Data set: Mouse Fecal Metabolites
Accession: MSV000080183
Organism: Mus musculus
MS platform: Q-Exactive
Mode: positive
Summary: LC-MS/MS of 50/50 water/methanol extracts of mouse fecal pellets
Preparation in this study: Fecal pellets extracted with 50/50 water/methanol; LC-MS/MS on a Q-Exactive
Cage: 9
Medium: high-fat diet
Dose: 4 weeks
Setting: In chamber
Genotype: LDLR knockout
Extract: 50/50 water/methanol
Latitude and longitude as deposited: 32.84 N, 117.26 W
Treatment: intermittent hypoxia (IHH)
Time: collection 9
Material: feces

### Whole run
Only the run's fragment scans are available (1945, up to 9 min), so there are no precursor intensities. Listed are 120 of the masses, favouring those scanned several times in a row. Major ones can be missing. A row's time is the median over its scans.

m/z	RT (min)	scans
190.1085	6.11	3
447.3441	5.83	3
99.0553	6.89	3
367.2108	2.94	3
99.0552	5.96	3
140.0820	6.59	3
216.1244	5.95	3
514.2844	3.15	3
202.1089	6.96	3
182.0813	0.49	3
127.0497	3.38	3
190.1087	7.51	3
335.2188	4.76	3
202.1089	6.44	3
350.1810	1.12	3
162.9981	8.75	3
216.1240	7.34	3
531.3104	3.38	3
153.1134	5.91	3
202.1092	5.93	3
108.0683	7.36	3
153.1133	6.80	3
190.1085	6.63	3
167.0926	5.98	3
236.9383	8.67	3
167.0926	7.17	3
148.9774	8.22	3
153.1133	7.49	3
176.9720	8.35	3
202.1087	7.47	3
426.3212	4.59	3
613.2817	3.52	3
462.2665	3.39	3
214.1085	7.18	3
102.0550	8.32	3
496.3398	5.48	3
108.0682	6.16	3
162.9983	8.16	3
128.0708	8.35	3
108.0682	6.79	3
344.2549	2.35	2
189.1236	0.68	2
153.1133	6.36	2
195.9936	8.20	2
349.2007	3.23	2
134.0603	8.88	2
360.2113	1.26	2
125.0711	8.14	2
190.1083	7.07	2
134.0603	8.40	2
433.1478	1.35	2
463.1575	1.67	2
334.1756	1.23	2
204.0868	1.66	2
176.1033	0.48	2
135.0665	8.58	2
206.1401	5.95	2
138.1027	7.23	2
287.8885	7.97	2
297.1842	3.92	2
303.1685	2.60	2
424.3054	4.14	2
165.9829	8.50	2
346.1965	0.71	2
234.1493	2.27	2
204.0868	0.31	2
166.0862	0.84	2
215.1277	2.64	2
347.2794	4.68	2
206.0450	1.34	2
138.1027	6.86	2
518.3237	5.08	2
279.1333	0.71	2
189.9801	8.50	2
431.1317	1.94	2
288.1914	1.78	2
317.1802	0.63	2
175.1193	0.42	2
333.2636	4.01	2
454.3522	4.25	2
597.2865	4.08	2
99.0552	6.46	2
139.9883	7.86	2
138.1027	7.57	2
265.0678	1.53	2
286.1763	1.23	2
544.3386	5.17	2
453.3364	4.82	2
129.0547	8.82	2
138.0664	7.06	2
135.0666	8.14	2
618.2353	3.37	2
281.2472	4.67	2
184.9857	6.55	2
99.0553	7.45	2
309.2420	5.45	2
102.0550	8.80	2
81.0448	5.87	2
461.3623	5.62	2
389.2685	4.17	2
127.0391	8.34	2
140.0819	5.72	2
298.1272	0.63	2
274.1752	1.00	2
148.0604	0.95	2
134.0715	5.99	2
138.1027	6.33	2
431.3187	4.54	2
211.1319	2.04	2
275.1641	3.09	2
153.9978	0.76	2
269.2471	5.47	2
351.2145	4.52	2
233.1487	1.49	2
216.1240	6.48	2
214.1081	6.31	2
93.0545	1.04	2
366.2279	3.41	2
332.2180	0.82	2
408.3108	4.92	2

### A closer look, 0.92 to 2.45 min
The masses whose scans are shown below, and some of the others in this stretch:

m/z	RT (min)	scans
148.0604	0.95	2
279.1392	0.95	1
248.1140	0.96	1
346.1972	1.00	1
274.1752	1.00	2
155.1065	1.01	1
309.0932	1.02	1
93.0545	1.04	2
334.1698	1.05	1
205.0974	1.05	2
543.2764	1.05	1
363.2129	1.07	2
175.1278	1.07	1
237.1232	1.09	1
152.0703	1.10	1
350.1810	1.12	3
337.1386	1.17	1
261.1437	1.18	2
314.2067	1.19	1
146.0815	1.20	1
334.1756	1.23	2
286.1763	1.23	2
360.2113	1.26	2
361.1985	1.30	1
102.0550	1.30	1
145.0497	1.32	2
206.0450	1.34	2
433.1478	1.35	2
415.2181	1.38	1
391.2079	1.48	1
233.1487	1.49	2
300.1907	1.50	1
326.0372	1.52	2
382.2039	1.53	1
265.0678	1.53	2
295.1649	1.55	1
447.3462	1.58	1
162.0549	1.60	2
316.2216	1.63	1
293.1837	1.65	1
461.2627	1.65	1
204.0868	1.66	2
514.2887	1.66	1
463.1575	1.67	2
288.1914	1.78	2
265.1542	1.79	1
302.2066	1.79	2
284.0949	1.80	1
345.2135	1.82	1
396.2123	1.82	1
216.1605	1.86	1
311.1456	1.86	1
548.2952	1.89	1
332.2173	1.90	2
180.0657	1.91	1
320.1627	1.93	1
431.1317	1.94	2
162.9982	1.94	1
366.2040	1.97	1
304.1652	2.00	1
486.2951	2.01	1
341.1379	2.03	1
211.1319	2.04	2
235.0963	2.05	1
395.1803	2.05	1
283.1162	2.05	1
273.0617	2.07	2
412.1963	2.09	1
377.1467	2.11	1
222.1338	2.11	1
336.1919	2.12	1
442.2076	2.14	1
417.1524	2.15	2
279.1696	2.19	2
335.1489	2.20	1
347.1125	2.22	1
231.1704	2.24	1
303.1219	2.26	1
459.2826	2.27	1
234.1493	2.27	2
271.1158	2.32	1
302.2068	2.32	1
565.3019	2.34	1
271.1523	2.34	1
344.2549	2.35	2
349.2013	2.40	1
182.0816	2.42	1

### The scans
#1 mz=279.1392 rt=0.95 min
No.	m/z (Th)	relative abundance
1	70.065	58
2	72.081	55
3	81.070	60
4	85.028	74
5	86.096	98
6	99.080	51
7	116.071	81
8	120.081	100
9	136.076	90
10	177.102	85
Low-mass fragments fit 116.071 C5H10NO2+, 86.096 C5H12N+, 85.028 C4H5O2+, 81.070 C6H9+, 72.081 C4H10N+, 70.065 C4H8N+. Often a marker: 86.096 (leucine or isoleucine immonium), 70.065 (proline immonium); isomers are possible. No confident formula. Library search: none.

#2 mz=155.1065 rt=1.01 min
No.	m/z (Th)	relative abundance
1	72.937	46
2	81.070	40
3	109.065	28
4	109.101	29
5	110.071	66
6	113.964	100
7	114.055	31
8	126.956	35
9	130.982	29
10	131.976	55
Neutral losses: CH2O2 to 109.101, C2H6O to 109.065. Low-mass fragments fit 109.101 C8H13+, 81.070 C6H9+. No confident formula. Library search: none.

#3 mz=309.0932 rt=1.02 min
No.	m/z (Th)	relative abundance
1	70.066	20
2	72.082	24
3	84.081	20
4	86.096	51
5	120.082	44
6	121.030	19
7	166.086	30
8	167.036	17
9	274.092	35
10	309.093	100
Low-mass fragments fit 86.096 C5H12N+, 84.081 C5H10N+, 72.082 C4H10N+, 70.066 C4H8N+. Often a marker: 86.096 (leucine or isoleucine immonium), 84.081 (lysine or pipecolate immonium), 70.066 (proline immonium); isomers are possible. No confident formula. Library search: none.

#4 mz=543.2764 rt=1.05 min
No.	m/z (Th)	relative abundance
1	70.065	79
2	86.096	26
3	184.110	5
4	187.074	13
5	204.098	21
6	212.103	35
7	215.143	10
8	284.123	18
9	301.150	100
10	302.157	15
C23H39N6O9+; most likely C23H38N6O9 as [M+H]+. No structure assigned. Confidence 0.91.
Assigned peaks:
- m/z 70.065 C4H8N+
- m/z 86.096 C5H12N+
- m/z 204.098 C7H14N3O4+
- m/z 212.103 C9H14N3O3+
- m/z 215.143 C15H19O+
- m/z 302.157 C9H24N3O8+

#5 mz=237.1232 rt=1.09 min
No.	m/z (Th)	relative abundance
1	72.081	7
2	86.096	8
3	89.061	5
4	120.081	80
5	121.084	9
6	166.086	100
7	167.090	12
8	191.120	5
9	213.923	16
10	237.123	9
C12H17N2O3+; most likely C12H16N2O3 as [M+H]+. No structure assigned. Confidence 0.99. Class: Carboxylic acids and derivatives.
Assigned peaks:
- m/z 72.081 C4H10N+
- m/z 86.096 C5H12N+
- m/z 120.081 C8H10N+
- m/z 166.086 C9H12NO2+ loss of C3H5NO
- m/z 237.123 C12H17N2O3+ precursor
Chance of each structure for C12H16N2O3 [M+H]+:
- Ala-phe, CC(N)C(=O)NC(Cc1ccccc1)C(=O)O (0.26)
- beta-Ala-Phe, NCCC(=O)NC(Cc1ccccc1)C(=O)O (0.05)
- 2-[[2-(methylamino)acetyl]amino]-3-phenylpropanoic acid, CNCC(=O)NC(Cc1ccccc1)C(=O)O (in silico) (0.03)
- something else (0.66)

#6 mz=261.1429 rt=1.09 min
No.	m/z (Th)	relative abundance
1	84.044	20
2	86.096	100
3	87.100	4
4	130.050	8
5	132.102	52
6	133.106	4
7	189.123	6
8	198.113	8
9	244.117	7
Tentative: gamma-Glutamylleucine (C11H20N2O5, [M+H]+), CC(C)CC(N=C(O)CCC(N)C(=O)O)C(=O)O, or a close isomer.
Assigned peaks:
- m/z 84.044 C4H6NO+
- m/z 86.096 C5H12N+
- m/z 130.050 C5H8NO3+
- m/z 132.102 C6H14NO2+
- m/z 198.113 C10H16NO3+ loss of CH5NO2
- m/z 244.117 C11H18NO5+ loss of NH3

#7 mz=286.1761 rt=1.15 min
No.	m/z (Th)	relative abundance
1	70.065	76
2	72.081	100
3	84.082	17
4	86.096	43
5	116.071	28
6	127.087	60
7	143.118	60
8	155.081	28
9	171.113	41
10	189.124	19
C13H24N3O4+; most likely C13H23N3O4 as [M+H]+. No structure assigned. Confidence 0.99. Class: Carboxylic acids and derivatives.
Assigned peaks:
- m/z 70.065 C4H8N+
- m/z 72.081 C4H10N+
- m/z 84.082 C5H10N+
- m/z 86.096 C5H12N+
- m/z 116.071 C5H10NO2+
- m/z 127.087 C6H11N2O+
- m/z 143.118 C7H15N2O+
- m/z 155.081 C7H11N2O2+
- m/z 171.113 C8H15N2O2+
- m/z 189.124 C8H17N2O3+ loss of C5H7NO

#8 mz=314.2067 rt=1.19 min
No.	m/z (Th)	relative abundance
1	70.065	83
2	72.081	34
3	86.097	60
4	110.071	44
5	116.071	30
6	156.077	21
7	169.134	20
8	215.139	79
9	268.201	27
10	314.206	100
C15H28N3O4+; most likely C15H27N3O4 as [M+H]+. No structure assigned. Confidence 0.94.
Assigned peaks:
- m/z 70.065 C4H8N+
- m/z 72.081 C4H10N+
- m/z 86.097 C5H12N+
- m/z 110.071 C5H8N3+
- m/z 116.071 C5H10NO2+
- m/z 156.077 C6H10N3O2+
- m/z 169.134 C9H17N2O+
- m/z 215.139 C10H19N2O3+ loss of C5H9NO
- m/z 268.201 C14H26N3O2+ loss of CH2O2
- m/z 314.206 C15H28N3O4+ precursor

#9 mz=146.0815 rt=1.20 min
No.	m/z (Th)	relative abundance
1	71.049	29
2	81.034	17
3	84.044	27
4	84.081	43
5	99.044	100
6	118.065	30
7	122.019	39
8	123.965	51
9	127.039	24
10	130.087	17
Ion formula C6H12NO3+; adduct and structure open. Confidence 0.98.
Assigned peaks:
- m/z 71.049 C4H7O+ loss of C2H5NO2
- m/z 81.034 C5H5O+
- m/z 84.044 C4H6NO+ loss of C2H6O2
- m/z 84.081 C5H10N+ loss of CH2O3
- m/z 99.044 C5H7O2+ loss of CH5NO

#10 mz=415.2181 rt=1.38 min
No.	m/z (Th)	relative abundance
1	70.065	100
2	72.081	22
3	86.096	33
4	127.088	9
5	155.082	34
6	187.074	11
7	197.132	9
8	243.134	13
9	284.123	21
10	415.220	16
C18H31N4O7+; most likely C18H30N4O7 as [M+H]+. No structure assigned. Confidence 0.99. Class: Polypeptides.
Assigned peaks:
- m/z 70.065 C4H8N+
- m/z 72.081 C4H10N+
- m/z 86.096 C5H12N+
- m/z 155.082 C7H11N2O2+
- m/z 197.132 C15H17+
- m/z 243.134 C11H19N2O4+
- m/z 284.123 C12H18N3O5+
- m/z 415.220 C18H31N4O7+ precursor
Chance of each structure for C18H30N4O7 [M+H]+:
- CCC(C)C(NC(=O)C(CCC(=O)O)NC(=O)CNC(=O)C1CCCN1)C(=O)O (in silico) (0.10)
- CC(C)CC(NC(=O)C(CCC(=O)O)NC(=O)CNC(=O)C1CCCN1)C(=O)O (in silico) (0.09)
- something else (0.81)

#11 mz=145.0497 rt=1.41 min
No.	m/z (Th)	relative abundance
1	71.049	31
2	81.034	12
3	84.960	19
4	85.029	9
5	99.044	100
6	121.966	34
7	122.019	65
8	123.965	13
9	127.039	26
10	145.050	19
Ion formula C6H9O4+; adduct and structure open. Confidence 0.98.
Assigned peaks:
- m/z 71.049 C4H7O+ loss of C2H2O3
- m/z 81.034 C5H5O+ loss of CH2O2 + H2O
- m/z 85.029 C4H5O2+ loss of C2H4O2
- m/z 99.044 C5H7O2+ loss of CH2O2
- m/z 127.039 C6H7O3+ loss of H2O
- m/z 145.050 C6H9O4+ precursor

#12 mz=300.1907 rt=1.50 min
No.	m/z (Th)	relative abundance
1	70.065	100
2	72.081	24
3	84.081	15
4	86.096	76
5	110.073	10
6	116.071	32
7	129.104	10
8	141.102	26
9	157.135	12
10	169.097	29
C14H26N3O4+; most likely C14H25N3O4 as [M+H]+. No structure assigned. Confidence 0.95. Class: Carboxylic acids and derivatives.
Assigned peaks:
- m/z 70.065 C4H8N+
- m/z 72.081 C4H10N+
- m/z 84.081 C5H10N+
- m/z 86.096 C5H12N+
- m/z 116.071 C5H10NO2+
- m/z 141.102 C7H13N2O+
- m/z 169.097 C8H13N2O2+
Chance of each structure for C14H25N3O4 [M+H]+:
- Ala-Ile-Pro, CCC(C)C(NC(=O)C(C)N)C(=O)N1CCCC1C(=O)O (0.20)
- Ala-Leu-Pro, CC(C)CC(NC(=O)C(C)N)C(=O)N1CCCC1C(=O)O (0.07)
- something else (0.73)

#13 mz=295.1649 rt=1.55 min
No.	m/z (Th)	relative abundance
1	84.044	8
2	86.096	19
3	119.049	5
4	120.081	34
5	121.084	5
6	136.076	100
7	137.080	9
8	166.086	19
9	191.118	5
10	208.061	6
[M+H]+ of H-Tyr-Leu-OH (C15H22N2O4); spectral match. CC(C)CC(NC(=O)C(N)Cc1ccc(O)cc1)C(=O)O Regioisomers cannot be ruled out by MS2. Belongs to Organic acids and derivatives / Carboxylic acids and derivatives.
Assigned peaks:
- m/z 84.044 C4H6NO+
- m/z 86.096 C5H12N+
- m/z 119.049 C8H7O+
- m/z 120.081 C8H10N+
- m/z 136.076 C8H10NO+
- m/z 166.086 C9H12NO2+

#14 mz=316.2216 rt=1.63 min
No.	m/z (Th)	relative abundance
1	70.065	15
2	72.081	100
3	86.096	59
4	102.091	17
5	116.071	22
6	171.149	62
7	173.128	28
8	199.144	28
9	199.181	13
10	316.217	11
C15H30N3O4+; most likely C15H29N3O4 as [M+H]+. No structure assigned. Confidence 0.99.
Assigned peaks:
- m/z 70.065 C4H8N+
- m/z 72.081 C4H10N+
- m/z 86.096 C5H12N+
- m/z 102.091 C5H12NO+
- m/z 116.071 C5H10NO2+
- m/z 171.149 C9H19N2O+
- m/z 173.128 C8H17N2O2+
- m/z 199.144 C10H19N2O2+
- m/z 199.181 C11H23N2O+

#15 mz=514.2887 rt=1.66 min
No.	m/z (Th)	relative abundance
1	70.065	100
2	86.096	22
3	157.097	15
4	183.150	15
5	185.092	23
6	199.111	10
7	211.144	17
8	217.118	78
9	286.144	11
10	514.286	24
C23H40N5O8+; most likely C23H39N5O8 as [M+H]+. No structure assigned. Confidence 0.93. Class: Polypeptides.
Assigned peaks:
- m/z 70.065 C4H8N+
- m/z 86.096 C5H12N+
- m/z 157.097 C7H13N2O2+
- m/z 183.150 C10H19N2O+
- m/z 185.092 C8H13N2O3+
- m/z 211.144 C11H19N2O2+
- m/z 217.118 C9H17N2O4+
- m/z 514.286 C23H40N5O8+ precursor
Chance of each structure for C23H39N5O8 [M+H]+:
- CC(C)CC(N)C(=O)N1CCCC1C(=O)NC(CO)C(=O)N1CCCC1C(=O)NC(C(=O)O)C(C)O (in silico) (0.06)
- CCC(C)C(N)C(=O)N1CCCC1C(=O)NC(CO)C(=O)N1CCCC1C(=O)NC(C(=O)O)C(C)O (in silico) (0.05)
- something else (0.89)

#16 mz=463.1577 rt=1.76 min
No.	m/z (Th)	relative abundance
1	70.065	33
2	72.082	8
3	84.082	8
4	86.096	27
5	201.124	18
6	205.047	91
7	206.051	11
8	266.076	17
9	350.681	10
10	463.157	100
Low-mass fragments fit 86.096 C5H12N+, 84.082 C5H10N+, 72.082 C4H10N+, 70.065 C4H8N+. Often a marker: 86.096 (leucine or isoleucine immonium), 70.065 (proline immonium); isomers are possible. No confident formula. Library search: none.

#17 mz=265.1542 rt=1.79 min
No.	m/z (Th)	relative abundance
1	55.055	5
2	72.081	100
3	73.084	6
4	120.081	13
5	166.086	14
[M+H]+, C14H20N2O3, CC(C)C(N)C(=O)NC(Cc1ccccc1)C(=O)O, Valylphenylalanine [level 2]. Class: Organic acids and derivatives > Carboxylic acids and derivatives.
Assigned peaks:
- m/z 55.055 C4H7+
- m/z 72.081 C4H10N+ valine immonium
- m/z 120.081 C8H10N+ phenylalanine immonium
- m/z 166.086 C9H12NO2+ (*NC(Cc1ccccc1)C(=O)O)

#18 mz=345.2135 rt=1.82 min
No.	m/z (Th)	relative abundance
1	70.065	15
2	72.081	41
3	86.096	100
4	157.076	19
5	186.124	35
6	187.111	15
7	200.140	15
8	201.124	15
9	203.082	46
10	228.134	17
C15H29N4O5+; most likely C15H28N4O5 as [M+H]+. No structure assigned. Confidence 0.99. Class: Polypeptides.
Assigned peaks:
- m/z 70.065 C4H8N+
- m/z 72.081 C4H10N+
- m/z 86.096 C5H12N+
- m/z 157.076 C10H9N2+
- m/z 186.124 C8H16N3O2+
- m/z 200.140 C9H18N3O2+
- m/z 201.124 C9H17N2O3+
- m/z 228.134 C10H18N3O3+
Chance of each structure for C15H28N4O5 [M+H]+:
- Leu-Asn-Val, CC(C)CC(N)C(=O)NC(CC(N)=O)C(=O)NC(C(=O)O)C(C)C (0.11)
- Ile-Asn-Val, CCC(C)C(N)C(=O)NC(CC(N)=O)C(=O)NC(C(=O)O)C(C)C (0.10)
- something else (0.79)

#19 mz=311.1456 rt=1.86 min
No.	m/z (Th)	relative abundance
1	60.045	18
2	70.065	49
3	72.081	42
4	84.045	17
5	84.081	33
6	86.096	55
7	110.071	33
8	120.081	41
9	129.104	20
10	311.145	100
Low-mass fragments fit 86.096 C5H12N+, 84.081 C5H10N+, 84.045 C4H6NO+, 72.081 C4H10N+, 70.065 C4H8N+, 60.045 C2H6NO+. Often a marker: 86.096 (leucine or isoleucine immonium), 84.081 (lysine or pipecolate immonium), 84.045 (glutamate or glutamine fragment); isomers are possible. No confident formula. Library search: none.

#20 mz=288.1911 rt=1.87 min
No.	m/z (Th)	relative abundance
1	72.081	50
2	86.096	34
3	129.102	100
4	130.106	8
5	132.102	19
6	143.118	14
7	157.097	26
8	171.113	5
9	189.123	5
C13H26N3O4+; most likely C13H25N3O4 as [M+H]+. No structure assigned. Confidence 0.99. Class: Carboxylic acids and derivatives.
Assigned peaks:
- m/z 72.081 C4H10N+
- m/z 86.096 C5H12N+
- m/z 129.102 C6H13N2O+
- m/z 132.102 C6H14NO2+
- m/z 143.118 C7H15N2O+
- m/z 157.097 C7H13N2O2+
- m/z 171.113 C8H15N2O2+
- m/z 189.123 C8H17N2O3+ loss of C5H9NO
Chance of each structure for C13H25N3O4 [M+H]+:
- Gly-Val-Leu, CC(C)CC(NC(=O)C(NC(=O)CN)C(C)C)C(=O)O (0.32)
- Gly-Val-Ile, CCC(C)C(NC(=O)C(NC(=O)CN)C(C)C)C(=O)O (0.07)
- something else (0.61)

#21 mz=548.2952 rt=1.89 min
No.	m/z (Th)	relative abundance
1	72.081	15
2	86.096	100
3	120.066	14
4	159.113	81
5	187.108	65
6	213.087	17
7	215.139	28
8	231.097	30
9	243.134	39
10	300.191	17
C23H42N5O10+; most likely C23H41N5O10 as [M+H]+. No structure assigned. Confidence 0.93. Class: Carboxylic acids and derivatives.
Assigned peaks:
- m/z 72.081 C4H10N+
- m/z 86.096 C5H12N+
- m/z 120.066 C4H10NO3+
- m/z 159.113 C7H15N2O2+
- m/z 187.108 C8H15N2O3+
- m/z 213.087 C9H13N2O4+
- m/z 215.139 C10H19N2O3+
- m/z 231.097 C9H15N2O5+
- m/z 243.134 C11H19N2O4+
- m/z 300.191 C14H26N3O4+
Chance of each structure for C23H41N5O10 [M+H]+:
- CC(C)CC(NC(=O)C(NC(=O)C(N)CO)C(C)C)C(=O)NC(CCC(=O)O)C(=O)NC(C(=O)O)C(C)O (in silico) (0.14)
- something else (0.86)

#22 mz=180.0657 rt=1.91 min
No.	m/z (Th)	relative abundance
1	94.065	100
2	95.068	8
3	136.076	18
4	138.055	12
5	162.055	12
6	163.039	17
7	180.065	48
Ion formula C9H10NO3+; adduct and structure open. Confidence 1.00.
Assigned peaks:
- m/z 94.065 C6H8N+ loss of C3H2O3
- m/z 136.076 C8H10NO+ loss of CO2
- m/z 138.055 C7H8NO2+ loss of C2H2O
- m/z 162.055 C9H8NO2+ loss of H2O
- m/z 163.039 C9H7O3+ loss of NH3
- m/z 180.065 C9H10NO3+ precursor

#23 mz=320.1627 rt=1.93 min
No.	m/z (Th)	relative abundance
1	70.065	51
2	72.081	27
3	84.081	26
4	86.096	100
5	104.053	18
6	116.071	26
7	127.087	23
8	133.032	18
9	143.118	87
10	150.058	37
C13H26N3O4S+; most likely C13H25N3O4S as [M+H]+. No structure assigned. Confidence 0.95.
Assigned peaks:
- m/z 70.065 C4H8N+
- m/z 72.081 C4H10N+
- m/z 84.081 C5H10N+
- m/z 86.096 C5H12N+
- m/z 104.053 C4H10NS+
- m/z 116.071 C5H10NO2+
- m/z 127.087 C6H11N2O+
- m/z 133.032 C5H9O2S+
- m/z 143.118 C7H15N2O+
- m/z 150.058 C5H12NO2S+
Chance of each structure for C13H25N3O4S [M+H]+:
- Gly-Ile-Met, CCC(C)C(NC(=O)CN)C(=O)NC(CCSC)C(=O)O (0.17)
- something else (0.83)

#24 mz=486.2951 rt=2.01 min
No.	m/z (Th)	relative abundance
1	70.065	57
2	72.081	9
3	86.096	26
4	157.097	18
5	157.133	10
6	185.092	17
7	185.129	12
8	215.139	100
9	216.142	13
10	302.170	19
C22H40N5O7+; most likely C22H39N5O7 as [M+H]+. No structure assigned. Confidence 1.00. Class: Polypeptides.
Assigned peaks:
- m/z 70.065 C4H8N+
- m/z 72.081 C4H10N+
- m/z 86.096 C5H12N+
- m/z 157.097 C7H13N2O2+
- m/z 157.133 C8H17N2O+
- m/z 185.092 C8H13N2O3+
- m/z 185.129 C9H17N2O2+
- m/z 215.139 C10H19N2O3+
- m/z 302.170 C13H24N3O5+
Chance of each structure for C22H39N5O7 [M+H]+:
- CC(C)CC(NC(=O)C(C)N)C(=O)NC(CO)C(=O)N1CCCC1C(=O)NC(C(=O)O)C(C)C (in silico) (0.06)
- CC(C)CC(N)C(=O)NC(C)C(=O)NC(CO)C(=O)N1CCCC1C(=O)NC(C(=O)O)C(C)C (in silico) (0.06)
- something else (0.88)

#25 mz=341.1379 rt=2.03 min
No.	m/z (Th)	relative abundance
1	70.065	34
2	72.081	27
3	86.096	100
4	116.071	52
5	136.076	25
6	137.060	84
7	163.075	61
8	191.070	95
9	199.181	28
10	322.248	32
Low-mass fragments fit 116.071 C5H10NO2+, 86.096 C5H12N+, 72.081 C4H10N+, 70.065 C4H8N+. Often a marker: 86.096 (leucine or isoleucine immonium), 70.065 (proline immonium); isomers are possible. Tentative formulas, best first: C12H25N2O7S+ 0.23. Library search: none.

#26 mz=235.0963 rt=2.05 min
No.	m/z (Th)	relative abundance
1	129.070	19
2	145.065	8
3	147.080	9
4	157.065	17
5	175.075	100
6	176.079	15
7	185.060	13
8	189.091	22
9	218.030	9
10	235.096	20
Ion formula C13H15O4+; adduct and structure open. Confidence 1.00.
Assigned peaks:
- m/z 129.070 C10H9+
- m/z 145.065 C10H9O+ loss of C3H6O3
- m/z 147.080 C10H11O+ loss of C3H4O3
- m/z 157.065 C11H9O+ loss of C2H6O3
- m/z 175.075 C11H11O2+ loss of C2H4O2
- m/z 185.060 C12H9O2+
- m/z 189.091 C12H13O2+ loss of CH2O2
- m/z 235.096 C13H15O4+ precursor

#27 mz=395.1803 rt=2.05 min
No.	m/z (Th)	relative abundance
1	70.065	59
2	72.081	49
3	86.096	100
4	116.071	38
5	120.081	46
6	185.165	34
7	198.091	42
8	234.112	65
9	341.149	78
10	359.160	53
C19H27N2O7+; most likely C19H26N2O7 as [M+H]+. No structure assigned. Confidence 0.91. Class: Carboxylic acids and derivatives.
Assigned peaks:
- m/z 70.065 C4H8N+
- m/z 72.081 C4H10N+
- m/z 86.096 C5H12N+
- m/z 116.071 C5H10NO2+
- m/z 120.081 C8H10N+
- m/z 185.165 C10H21N2O+
- m/z 198.091 C13H12NO+
- m/z 234.112 C13H16NO3+
- m/z 341.149 C19H21N2O4+ loss of 3 H2O
- m/z 359.160 C19H23N2O5+ loss of 2 H2O

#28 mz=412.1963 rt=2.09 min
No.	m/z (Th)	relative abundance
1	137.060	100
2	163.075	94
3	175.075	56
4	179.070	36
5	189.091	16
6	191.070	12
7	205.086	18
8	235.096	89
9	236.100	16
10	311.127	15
C20H30NO8+; most likely C20H26O8 as [M+NH4]+. No structure assigned. Confidence 0.95.
Assigned peaks:
- m/z 137.060 C8H9O2+
- m/z 163.075 C10H11O2+
- m/z 175.075 C11H11O2+
- m/z 179.070 C10H11O3+
- m/z 189.091 C12H13O2+
- m/z 191.070 C11H11O3+
- m/z 205.086 C12H13O3+
- m/z 235.096 C13H15O4+
- m/z 311.127 C19H19O4+

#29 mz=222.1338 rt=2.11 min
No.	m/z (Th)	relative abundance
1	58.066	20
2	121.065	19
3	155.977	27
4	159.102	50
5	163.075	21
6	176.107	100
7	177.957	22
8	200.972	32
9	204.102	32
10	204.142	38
Tentative composition C9H20NO5+. The call may need more than this one scan. Much of the strong signal is not assigned to this ion.

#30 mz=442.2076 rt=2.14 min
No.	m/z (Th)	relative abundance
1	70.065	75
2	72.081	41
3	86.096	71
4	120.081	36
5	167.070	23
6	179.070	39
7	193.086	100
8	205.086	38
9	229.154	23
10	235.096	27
Low-mass fragments fit 120.081 C8H10N+, 86.096 C5H12N+, 72.081 C4H10N+, 70.065 C4H8N+. Often a marker: 120.081 (phenylalanine immonium), 86.096 (leucine or isoleucine immonium), 70.065 (proline immonium); isomers are possible. No confident formula. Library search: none.

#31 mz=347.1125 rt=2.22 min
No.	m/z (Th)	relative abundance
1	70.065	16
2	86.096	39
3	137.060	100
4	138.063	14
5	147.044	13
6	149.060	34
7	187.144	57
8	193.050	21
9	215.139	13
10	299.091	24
Low-mass fragments fit 86.096 C5H12N+, 70.065 C4H8N+. Often a marker: 86.096 (leucine or isoleucine immonium), 70.065 (proline immonium); isomers are possible. No confident formula. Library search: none.

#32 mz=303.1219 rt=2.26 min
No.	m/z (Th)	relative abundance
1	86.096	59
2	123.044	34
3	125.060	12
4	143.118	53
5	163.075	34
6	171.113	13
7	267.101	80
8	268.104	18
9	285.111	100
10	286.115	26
Neutral losses: H2O to 285.111, 2 H2O to 267.101. Low-mass fragments fit 86.096 C5H12N+. Often a marker: 86.096 (leucine or isoleucine immonium); isomers are possible. Tentative formulas, best first: C11H20N4O4P+ 0.46. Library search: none.

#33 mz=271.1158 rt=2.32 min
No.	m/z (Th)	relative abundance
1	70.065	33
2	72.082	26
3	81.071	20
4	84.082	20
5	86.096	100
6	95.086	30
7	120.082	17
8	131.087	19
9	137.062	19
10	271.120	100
Low-mass fragments fit 95.086 C7H11+, 86.096 C5H12N+, 84.082 C5H10N+, 81.071 C6H9+, 72.082 C4H10N+, 70.065 C4H8N+. Often a marker: 86.096 (leucine or isoleucine immonium), 84.082 (lysine or pipecolate immonium), 70.065 (proline immonium); isomers are possible. No confident formula. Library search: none.

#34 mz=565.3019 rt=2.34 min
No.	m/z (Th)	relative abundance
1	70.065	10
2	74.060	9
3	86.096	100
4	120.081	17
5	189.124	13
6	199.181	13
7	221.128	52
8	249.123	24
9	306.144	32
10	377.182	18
C26H41N6O8+; most likely C26H40N6O8 as [M+H]+. No structure assigned. Confidence 0.94. Class: Polypeptides.
Assigned peaks:
- m/z 70.065 C4H8N+
- m/z 74.060 C3H8NO+
- m/z 86.096 C5H12N+
- m/z 120.081 C8H10N+
- m/z 189.124 C8H17N2O3+
- m/z 199.181 C11H23N2O+
- m/z 221.128 C12H17N2O2+
- m/z 249.123 C13H17N2O3+
- m/z 306.144 C15H20N3O4+
- m/z 377.182 C18H25N4O5+

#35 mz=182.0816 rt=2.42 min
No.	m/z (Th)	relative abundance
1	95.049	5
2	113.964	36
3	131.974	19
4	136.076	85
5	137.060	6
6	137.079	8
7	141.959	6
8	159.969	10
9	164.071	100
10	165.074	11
C9H12NO3+; most likely C9H11NO3 as [M+H]+. No structure assigned. Confidence 0.90.
Assigned peaks:
- m/z 95.049 C6H7O+ loss of C3H5NO2
- m/z 136.076 C8H10NO+ loss of CH2O2
- m/z 137.060 C8H9O2+ loss of CH3NO
- m/z 164.071 C9H10NO2+ loss of H2O

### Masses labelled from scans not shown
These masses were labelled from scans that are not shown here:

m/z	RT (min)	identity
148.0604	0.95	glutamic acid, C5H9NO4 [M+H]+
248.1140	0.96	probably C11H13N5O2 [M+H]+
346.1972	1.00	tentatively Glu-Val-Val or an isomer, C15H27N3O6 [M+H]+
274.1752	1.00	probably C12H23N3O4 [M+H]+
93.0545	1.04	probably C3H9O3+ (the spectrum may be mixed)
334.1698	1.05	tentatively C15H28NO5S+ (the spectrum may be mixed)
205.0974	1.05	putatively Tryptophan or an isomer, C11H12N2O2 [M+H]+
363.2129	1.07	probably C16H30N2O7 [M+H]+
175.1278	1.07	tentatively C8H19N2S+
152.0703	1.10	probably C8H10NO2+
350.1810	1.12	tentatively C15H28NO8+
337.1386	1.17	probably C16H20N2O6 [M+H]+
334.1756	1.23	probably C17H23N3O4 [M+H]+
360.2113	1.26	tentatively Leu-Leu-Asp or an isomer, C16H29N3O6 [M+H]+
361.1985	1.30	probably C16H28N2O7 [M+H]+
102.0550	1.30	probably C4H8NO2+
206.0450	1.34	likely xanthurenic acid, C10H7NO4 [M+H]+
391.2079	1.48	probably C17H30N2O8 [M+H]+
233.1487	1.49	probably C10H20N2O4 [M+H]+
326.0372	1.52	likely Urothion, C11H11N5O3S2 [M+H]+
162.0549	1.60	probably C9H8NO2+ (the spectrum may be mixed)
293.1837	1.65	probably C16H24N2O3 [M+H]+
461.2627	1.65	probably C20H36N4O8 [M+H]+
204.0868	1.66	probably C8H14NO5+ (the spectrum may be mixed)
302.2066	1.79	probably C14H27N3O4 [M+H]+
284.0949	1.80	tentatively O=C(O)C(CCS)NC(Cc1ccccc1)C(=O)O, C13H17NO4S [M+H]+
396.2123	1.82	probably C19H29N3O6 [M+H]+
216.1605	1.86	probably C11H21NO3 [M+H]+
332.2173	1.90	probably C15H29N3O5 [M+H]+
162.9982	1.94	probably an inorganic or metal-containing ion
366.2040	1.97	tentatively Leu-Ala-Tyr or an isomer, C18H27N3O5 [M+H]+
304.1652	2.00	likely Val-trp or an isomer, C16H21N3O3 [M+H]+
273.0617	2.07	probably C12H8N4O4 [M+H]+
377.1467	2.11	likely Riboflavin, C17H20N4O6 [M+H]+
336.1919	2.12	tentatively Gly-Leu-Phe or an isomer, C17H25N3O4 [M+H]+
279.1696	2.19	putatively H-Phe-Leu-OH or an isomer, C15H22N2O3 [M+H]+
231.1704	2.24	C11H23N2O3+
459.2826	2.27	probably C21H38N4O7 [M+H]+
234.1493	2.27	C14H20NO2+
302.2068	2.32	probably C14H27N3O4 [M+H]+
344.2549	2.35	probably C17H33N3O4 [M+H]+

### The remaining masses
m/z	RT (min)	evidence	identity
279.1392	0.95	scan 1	unknown
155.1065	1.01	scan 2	unknown
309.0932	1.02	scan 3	unknown
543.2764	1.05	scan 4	probably C23H38N6O9 [M+H]+
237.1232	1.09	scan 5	probably C12H16N2O3 [M+H]+
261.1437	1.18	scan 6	tentatively gamma-Glutamylleucine or an isomer, C11H20N2O5 [M+H]+
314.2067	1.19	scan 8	probably C15H27N3O4 [M+H]+
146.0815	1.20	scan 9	C6H12NO3+
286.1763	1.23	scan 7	probably C13H23N3O4 [M+H]+
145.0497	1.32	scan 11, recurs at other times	C6H9O4+ (perhaps background, or a peak's tail)
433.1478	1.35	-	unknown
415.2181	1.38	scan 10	probably C18H30N4O7 [M+H]+
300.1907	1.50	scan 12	probably C14H25N3O4 [M+H]+
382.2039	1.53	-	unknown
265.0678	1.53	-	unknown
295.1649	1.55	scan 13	putatively H-Tyr-Leu-OH or an isomer, C15H22N2O4 [M+H]+
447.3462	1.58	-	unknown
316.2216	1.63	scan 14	probably C15H29N3O4 [M+H]+
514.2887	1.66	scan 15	probably C23H39N5O8 [M+H]+
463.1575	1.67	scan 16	unknown
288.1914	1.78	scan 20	probably C13H25N3O4 [M+H]+
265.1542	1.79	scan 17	putatively Valylphenylalanine, C14H20N2O3 [M+H]+
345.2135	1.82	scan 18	probably C15H28N4O5 [M+H]+
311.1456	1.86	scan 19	unknown
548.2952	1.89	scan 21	probably C23H41N5O10 [M+H]+
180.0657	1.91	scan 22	C9H10NO3+
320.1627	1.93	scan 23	probably C13H25N3O4S [M+H]+
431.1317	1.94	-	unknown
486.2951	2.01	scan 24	probably C22H39N5O7 [M+H]+
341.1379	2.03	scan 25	unknown
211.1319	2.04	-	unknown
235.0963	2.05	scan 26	C13H15O4+
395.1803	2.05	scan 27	probably C19H26N2O7 [M+H]+
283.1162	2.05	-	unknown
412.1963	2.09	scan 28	probably C20H26O8 [M+NH4]+
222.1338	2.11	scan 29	tentatively C9H20NO5+ (the spectrum may be mixed)
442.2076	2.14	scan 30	unknown
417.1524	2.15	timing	probably [M+Na]+ of the molecule that gives 412.1963 (C20H26O8)
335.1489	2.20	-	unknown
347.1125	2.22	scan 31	unknown
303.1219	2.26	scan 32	unknown
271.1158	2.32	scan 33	unknown
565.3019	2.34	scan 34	probably C26H40N6O8 [M+H]+
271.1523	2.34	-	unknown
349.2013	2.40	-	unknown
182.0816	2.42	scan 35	probably C9H11NO3 [M+H]+

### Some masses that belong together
- At 2.09 min, 2 masses probably come from one molecule, C20H26O8: 412.1963 [M+NH4]+ and 417.1524 [M+Na]+.